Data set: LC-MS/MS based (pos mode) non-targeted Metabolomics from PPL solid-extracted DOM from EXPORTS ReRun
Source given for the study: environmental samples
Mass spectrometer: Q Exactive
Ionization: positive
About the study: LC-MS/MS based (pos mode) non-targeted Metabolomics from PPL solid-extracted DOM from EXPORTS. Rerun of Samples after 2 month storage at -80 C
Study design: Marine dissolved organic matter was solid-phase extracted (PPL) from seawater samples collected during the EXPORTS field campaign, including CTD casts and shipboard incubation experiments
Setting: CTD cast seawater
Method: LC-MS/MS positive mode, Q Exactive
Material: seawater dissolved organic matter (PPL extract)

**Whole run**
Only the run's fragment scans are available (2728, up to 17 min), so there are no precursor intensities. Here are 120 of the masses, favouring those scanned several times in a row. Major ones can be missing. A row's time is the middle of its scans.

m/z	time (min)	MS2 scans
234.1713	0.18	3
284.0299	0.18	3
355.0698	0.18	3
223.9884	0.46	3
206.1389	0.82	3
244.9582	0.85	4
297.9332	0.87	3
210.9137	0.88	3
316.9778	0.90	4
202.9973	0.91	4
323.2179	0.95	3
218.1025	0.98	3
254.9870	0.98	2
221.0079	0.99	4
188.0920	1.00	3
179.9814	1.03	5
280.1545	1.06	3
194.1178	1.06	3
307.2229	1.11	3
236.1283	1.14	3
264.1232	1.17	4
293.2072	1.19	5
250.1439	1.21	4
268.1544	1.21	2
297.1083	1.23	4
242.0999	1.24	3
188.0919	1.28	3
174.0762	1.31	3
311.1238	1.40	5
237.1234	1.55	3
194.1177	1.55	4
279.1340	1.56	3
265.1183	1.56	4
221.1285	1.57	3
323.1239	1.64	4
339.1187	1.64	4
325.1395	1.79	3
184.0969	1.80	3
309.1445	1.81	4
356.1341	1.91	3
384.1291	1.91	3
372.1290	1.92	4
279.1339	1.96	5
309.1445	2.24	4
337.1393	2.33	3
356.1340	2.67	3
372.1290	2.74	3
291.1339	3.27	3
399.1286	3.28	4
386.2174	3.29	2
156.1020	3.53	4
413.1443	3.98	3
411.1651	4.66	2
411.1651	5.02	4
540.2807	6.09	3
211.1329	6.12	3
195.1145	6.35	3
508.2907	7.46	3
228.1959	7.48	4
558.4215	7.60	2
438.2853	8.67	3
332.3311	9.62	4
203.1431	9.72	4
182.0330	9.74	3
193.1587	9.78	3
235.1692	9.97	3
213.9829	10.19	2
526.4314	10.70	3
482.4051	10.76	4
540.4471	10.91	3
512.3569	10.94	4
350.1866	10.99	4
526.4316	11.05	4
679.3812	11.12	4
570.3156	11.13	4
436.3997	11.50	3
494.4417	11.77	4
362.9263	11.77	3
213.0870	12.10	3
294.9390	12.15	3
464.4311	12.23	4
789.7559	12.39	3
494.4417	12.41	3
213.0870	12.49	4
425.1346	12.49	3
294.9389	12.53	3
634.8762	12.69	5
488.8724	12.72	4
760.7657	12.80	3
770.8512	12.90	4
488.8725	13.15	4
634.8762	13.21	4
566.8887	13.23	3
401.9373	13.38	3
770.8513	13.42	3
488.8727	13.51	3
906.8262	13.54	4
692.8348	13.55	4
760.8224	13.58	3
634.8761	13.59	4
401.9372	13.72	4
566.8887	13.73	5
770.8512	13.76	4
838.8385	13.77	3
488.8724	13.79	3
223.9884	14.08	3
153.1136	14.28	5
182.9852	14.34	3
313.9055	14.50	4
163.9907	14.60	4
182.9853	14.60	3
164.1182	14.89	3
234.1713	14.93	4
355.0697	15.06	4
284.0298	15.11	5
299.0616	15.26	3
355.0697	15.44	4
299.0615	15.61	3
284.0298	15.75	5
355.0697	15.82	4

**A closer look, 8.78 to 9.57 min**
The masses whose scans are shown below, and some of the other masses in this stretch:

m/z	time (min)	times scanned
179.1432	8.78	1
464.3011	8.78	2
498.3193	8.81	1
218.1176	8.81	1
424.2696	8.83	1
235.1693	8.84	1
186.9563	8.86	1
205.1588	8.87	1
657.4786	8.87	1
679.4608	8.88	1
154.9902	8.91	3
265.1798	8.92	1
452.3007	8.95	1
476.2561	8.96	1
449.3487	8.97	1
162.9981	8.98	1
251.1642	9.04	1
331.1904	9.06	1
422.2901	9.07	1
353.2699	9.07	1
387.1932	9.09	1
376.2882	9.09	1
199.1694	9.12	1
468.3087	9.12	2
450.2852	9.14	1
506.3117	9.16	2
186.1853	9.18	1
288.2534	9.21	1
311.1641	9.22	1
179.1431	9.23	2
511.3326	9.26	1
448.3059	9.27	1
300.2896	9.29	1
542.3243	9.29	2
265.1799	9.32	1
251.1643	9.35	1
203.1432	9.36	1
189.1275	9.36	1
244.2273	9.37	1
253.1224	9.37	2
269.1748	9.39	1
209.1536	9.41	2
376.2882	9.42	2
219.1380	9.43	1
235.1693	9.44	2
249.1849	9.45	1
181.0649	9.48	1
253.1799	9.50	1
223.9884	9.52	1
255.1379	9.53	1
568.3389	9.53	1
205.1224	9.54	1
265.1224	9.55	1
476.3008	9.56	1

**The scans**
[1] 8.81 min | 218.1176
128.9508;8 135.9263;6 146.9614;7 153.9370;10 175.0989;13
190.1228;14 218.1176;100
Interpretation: The ion is C13H16NO2+.

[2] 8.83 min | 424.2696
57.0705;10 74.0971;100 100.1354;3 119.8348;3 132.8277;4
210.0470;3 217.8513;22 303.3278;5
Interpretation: Tentative composition C23H38NO6+.
Assigned peaks:
  57.0705 = C4H9+
  74.0971 = C4H12N+

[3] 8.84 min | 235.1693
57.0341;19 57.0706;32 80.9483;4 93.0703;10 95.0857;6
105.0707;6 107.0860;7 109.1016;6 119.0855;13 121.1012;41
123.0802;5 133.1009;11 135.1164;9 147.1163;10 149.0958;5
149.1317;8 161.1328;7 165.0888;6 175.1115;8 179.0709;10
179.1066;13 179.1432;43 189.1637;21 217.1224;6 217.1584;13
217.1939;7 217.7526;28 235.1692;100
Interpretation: Likely formula C15H22O2 ([M+H]+, ion C15H23O2+).
Assigned peaks:
  57.0341 = C3H5O+
  57.0706 = C4H9+
  93.0703 = C7H9+
  95.0857 = C7H11+
  105.0707 = C8H9+
  107.0860 = C8H11+
  109.1016 = C8H13+
  119.0855 = C9H11+
  121.1012 = C9H13+
  123.0802 = C8H11O+
  133.1009 = C10H13+
  135.1164 = C10H15+
  147.1163 = C11H15+ (C4H8O2 lost)
  149.0958 = C10H13O+ (C5H10O lost)
  161.1328 = C12H17+ (C3H6O2 lost)
  175.1115 = C12H15O+ (C3H8O lost)
  179.1066 = C11H15O2+ (C4H8 lost)
  179.1432 = C12H19O+ (C3H4O lost)
  189.1637 = C14H21+ (CH2O2 lost)
  217.1584 = C15H21O+ (H2O lost)
  235.1692 = C15H23O2+ precursor

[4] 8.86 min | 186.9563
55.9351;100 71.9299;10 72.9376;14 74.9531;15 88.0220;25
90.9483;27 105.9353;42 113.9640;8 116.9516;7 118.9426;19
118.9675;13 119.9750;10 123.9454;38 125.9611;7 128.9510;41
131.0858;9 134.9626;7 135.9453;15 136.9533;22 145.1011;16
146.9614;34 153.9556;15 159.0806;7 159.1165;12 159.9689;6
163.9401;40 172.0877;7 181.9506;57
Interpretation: Reads as inorganic or metal-containing ion.

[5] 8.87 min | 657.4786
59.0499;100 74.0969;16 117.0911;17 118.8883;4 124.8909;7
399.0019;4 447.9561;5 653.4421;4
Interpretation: [M+H]+ of C33H68O12, probably PPG (11), CC(O)COC(C)COC(C)COC(C)COC(C)COC(C)COC(C)COC(C)COC(C)COC(C)COC(C)CO. This scan alone may not settle the call.
Ranked candidates for C33H68O12 [M+H]+:
  PPG (11), CC(O)COC(C)COC(C)COC(C)COC(C)COC(C)COC(C)COC(C)COC(C)COC(C)COC(C)CO 0.86
  other 0.14
Assigned peaks:
  59.0499 = C3H7O+
  117.0911 = C6H13O2+

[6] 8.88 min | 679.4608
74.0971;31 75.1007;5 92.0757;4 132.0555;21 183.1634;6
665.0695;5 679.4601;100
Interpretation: Appears at about the same time as scan 5, and together they fit one molecule, C33H68O12, as [M+H]+ there and [M+Na]+ here. So this ion is probably C33H68NaO12+.

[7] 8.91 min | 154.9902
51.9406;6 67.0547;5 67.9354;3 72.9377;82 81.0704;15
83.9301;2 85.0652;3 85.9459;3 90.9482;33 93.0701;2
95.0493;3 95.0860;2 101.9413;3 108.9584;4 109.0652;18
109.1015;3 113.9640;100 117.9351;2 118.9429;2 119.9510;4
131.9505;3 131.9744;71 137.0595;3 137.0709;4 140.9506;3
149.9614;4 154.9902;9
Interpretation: Reads as inorganic or metal-containing ion.

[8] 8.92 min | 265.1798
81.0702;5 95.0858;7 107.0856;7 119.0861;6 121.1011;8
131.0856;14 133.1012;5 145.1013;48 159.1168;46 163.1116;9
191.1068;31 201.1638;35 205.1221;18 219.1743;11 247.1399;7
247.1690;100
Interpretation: Likely formula C16H24O3 ([M+H]+, ion C16H25O3+).
Assigned peaks:
  81.0702 = C6H9+
  95.0858 = C7H11+
  107.0856 = C8H11+
  119.0861 = C9H11+
  121.1011 = C9H13+
  131.0856 = C10H11+
  133.1012 = C10H13+
  145.1013 = C11H13+
  159.1168 = C12H15+
  163.1116 = C11H15O+
  191.1068 = C12H15O2+ (C4H10O lost)
  201.1638 = C15H21+ (CH2O2 + H2O lost)
  205.1221 = C13H17O2+ (C3H8O lost)
  219.1743 = C15H23O+ (CH2O2 lost)
  247.1690 = C16H23O2+ (H2O lost)

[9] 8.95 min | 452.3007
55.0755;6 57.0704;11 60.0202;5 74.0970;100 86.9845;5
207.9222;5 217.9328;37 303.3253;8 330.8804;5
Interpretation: Tentative composition C25H42NO6+. This scan alone may not settle the call.
Assigned peaks:
  57.0704 = C4H9+
  74.0970 = C4H12N+

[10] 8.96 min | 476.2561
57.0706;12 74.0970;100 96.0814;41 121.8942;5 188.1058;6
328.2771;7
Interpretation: Fragments with one fitting formula: 96.0814 C6H10N+, 74.0970 C4H12N+. No confident formula. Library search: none.

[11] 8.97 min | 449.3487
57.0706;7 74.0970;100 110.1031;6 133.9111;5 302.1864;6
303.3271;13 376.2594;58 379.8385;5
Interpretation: Fragments with one fitting formula: 74.0970 C4H12N+. Tentative formulas, best first: C25H45N4O3+ 0.15. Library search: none.

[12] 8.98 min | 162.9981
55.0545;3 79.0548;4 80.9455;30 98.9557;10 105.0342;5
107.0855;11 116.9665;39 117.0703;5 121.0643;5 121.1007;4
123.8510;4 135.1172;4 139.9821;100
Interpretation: Reads as inorganic or metal-containing ion. This scan alone may not settle the call.

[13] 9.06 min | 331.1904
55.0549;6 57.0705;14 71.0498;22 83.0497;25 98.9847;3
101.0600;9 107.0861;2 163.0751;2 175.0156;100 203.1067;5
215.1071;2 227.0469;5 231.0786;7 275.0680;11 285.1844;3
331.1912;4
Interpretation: Tentative composition C20H27O4+. Some main peaks are unassigned, so the spectrum may be mixed.

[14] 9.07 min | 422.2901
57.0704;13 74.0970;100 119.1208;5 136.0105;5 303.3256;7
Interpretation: Tentative composition C24H40NO5+. This scan alone may not settle the call.
Assigned peaks:
  57.0704 = C4H9+
  74.0970 = C4H12N+

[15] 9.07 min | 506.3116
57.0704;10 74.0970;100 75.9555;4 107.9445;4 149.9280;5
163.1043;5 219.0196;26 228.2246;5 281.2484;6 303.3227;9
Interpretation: Tentative composition C28H44NO7+. This ion alone may not settle the call.
Assigned peaks:
  57.0704 = C4H9+
  74.0970 = C4H12N+
  281.2484 = C18H33O2+

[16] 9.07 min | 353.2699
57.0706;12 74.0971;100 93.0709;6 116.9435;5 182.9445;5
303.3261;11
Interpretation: Fragments with one fitting formula: 74.0971 C4H12N+. Tentative formulas, best first: C22H33N4+ 0.17. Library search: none.

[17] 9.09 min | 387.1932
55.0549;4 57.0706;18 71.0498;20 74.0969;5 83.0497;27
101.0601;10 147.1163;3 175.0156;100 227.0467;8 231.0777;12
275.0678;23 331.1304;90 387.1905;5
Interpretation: Tentative composition C21H27N2O5+.
Assigned peaks:
  57.0706 = C4H9+
  71.0498 = C4H7O+
  74.0969 = C4H12N+
  83.0497 = C5H7O+
  101.0601 = C5H9O2+
  227.0467 = C12H7N2O3+
  231.0777 = C12H11N2O3+
  275.0678 = C13H11N2O5+
  331.1304 = C17H19N2O5+ (C4H8 lost)
  387.1905 = C21H27N2O5+ precursor

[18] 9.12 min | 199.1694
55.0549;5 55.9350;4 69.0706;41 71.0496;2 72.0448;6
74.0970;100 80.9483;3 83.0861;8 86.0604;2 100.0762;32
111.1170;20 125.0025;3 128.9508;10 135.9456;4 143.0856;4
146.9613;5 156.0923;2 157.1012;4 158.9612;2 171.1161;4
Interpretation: The ion is C12H23O2+. Some main peaks are unassigned, so the spectrum may be mixed.

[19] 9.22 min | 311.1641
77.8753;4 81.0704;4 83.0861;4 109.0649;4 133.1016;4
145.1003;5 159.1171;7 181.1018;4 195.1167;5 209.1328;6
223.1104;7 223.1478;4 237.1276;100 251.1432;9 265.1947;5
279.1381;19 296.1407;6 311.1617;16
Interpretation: The ion is C20H23O3+.
Assigned peaks:
  81.0704 = C6H9+
  83.0861 = C6H11+
  133.1016 = C10H13+
  159.1171 = C12H15+
  195.1167 = C15H15+
  209.1328 = C16H17+
  237.1276 = C17H17O+ (C3H6O2 lost)
  251.1432 = C18H19O+ (C2H4O2 lost)
  279.1381 = C19H19O2+ (CH4O lost)
  311.1617 = C20H23O3+ precursor

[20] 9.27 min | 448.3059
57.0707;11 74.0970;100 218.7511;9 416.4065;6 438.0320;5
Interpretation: The ion is C26H42NO5+.
Ranked candidates for C26H38O5 [M+NH4]+:
  Lupulone C, CC(C)=CCC1(CC=C(C)C)C(=O)C(C(=O)CC(C)C)=C2OC(C(C)(C)O)CC2=C1O 0.15
  other 0.85
Assigned peaks:
  57.0707 = C4H9+
  74.0970 = C4H12N+

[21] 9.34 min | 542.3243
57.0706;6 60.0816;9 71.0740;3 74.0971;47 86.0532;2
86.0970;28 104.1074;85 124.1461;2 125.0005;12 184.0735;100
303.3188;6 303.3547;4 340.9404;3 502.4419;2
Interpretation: [M+H]+ of LPC 20:5, C28H48NO7P (rule-based lipid annotation). Double-bond position and branching are not determined.
Assigned peaks:
  57.0706 = C4H9+
  60.0816 = C3H10N+
  74.0971 = C4H12N+
  86.0970 = C5H12N+
  104.1074 = C5H14NO+
  125.0005 = C2H6O4P+
  184.0735 = C5H15NO4P+

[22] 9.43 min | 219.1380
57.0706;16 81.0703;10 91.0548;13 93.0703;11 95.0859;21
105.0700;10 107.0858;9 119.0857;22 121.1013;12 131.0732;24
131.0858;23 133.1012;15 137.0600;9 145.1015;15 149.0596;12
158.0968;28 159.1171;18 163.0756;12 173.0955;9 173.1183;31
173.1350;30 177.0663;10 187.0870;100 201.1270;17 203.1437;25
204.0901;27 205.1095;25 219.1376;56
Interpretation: The ion is C14H19O2+.

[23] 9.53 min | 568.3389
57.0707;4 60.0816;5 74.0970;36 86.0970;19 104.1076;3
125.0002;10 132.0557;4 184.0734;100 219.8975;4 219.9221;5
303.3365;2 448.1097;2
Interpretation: Level 3: LPC 22:6 | C30H50NO7P | [M+H]+.
Assigned peaks:
  60.0816 = C3H10N+
  74.0970 = C4H12N+
  86.0970 = C5H12N+
  125.0002 = C2H6O4P+
  184.0734 = C5H15NO4P+

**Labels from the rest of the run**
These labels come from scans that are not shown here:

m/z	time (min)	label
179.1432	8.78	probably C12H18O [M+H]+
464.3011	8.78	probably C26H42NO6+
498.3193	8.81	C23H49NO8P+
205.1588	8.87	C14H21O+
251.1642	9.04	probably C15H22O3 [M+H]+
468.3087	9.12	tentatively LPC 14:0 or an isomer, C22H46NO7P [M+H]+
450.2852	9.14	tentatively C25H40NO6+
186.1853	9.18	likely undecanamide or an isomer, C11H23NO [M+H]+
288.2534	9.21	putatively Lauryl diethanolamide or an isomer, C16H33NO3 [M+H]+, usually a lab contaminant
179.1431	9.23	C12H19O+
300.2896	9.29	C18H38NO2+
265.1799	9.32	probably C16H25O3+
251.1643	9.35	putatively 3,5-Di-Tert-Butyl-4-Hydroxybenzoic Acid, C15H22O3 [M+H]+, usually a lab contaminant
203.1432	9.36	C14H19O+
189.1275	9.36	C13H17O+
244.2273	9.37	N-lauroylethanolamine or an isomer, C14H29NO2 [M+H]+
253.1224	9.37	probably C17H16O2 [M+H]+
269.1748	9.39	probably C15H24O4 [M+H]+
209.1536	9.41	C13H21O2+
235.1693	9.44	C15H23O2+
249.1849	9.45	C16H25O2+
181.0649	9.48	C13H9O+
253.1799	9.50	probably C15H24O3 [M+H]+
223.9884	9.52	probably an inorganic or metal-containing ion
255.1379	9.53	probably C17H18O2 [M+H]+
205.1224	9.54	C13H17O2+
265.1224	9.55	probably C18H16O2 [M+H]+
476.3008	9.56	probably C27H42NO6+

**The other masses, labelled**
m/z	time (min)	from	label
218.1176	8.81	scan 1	probably C13H16NO2+
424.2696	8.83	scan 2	tentatively C23H38NO6+
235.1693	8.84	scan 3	probably C15H22O2 [M+H]+
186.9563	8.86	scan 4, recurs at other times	probably an inorganic or metal-containing ion (perhaps background, or a peak's tail)
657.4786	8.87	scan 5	likely PPG (11), C33H68O12 [M+H]+, usually a lab contaminant
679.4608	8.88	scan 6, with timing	probably [M+Na]+ of the molecule that gives 657.4786 (likely PPG (11)), usually a lab contaminant
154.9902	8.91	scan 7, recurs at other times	probably an inorganic or metal-containing ion (perhaps background, or a peak's tail)
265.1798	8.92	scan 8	probably C16H24O3 [M+H]+
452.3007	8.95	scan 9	tentatively C25H42NO6+
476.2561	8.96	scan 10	no label
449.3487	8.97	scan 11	no label
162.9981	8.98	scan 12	probably an inorganic or metal-containing ion
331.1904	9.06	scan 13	tentatively C20H27O4+ (the spectrum may be mixed)
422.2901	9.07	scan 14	tentatively C24H40NO5+
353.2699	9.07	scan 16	no label
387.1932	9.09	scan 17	tentatively C21H27N2O5+
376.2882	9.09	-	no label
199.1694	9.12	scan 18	probably C12H23O2+ (the spectrum may be mixed)
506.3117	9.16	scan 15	tentatively C28H44NO7+
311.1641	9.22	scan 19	C20H23O3+
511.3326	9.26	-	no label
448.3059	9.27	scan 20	C26H42NO5+
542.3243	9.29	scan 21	LPC 20:5, C28H48NO7P [M+H]+
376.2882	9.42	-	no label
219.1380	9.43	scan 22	probably C14H19O2+
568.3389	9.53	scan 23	LPC 22:6, C30H50NO7P [M+H]+

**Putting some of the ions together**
- At 8.87 min, 2 masses probably come from one molecule, likely PPG (11) (C33H68O12), usually a lab contaminant: 657.4786 [M+H]+ and 679.4608 [M+Na]+.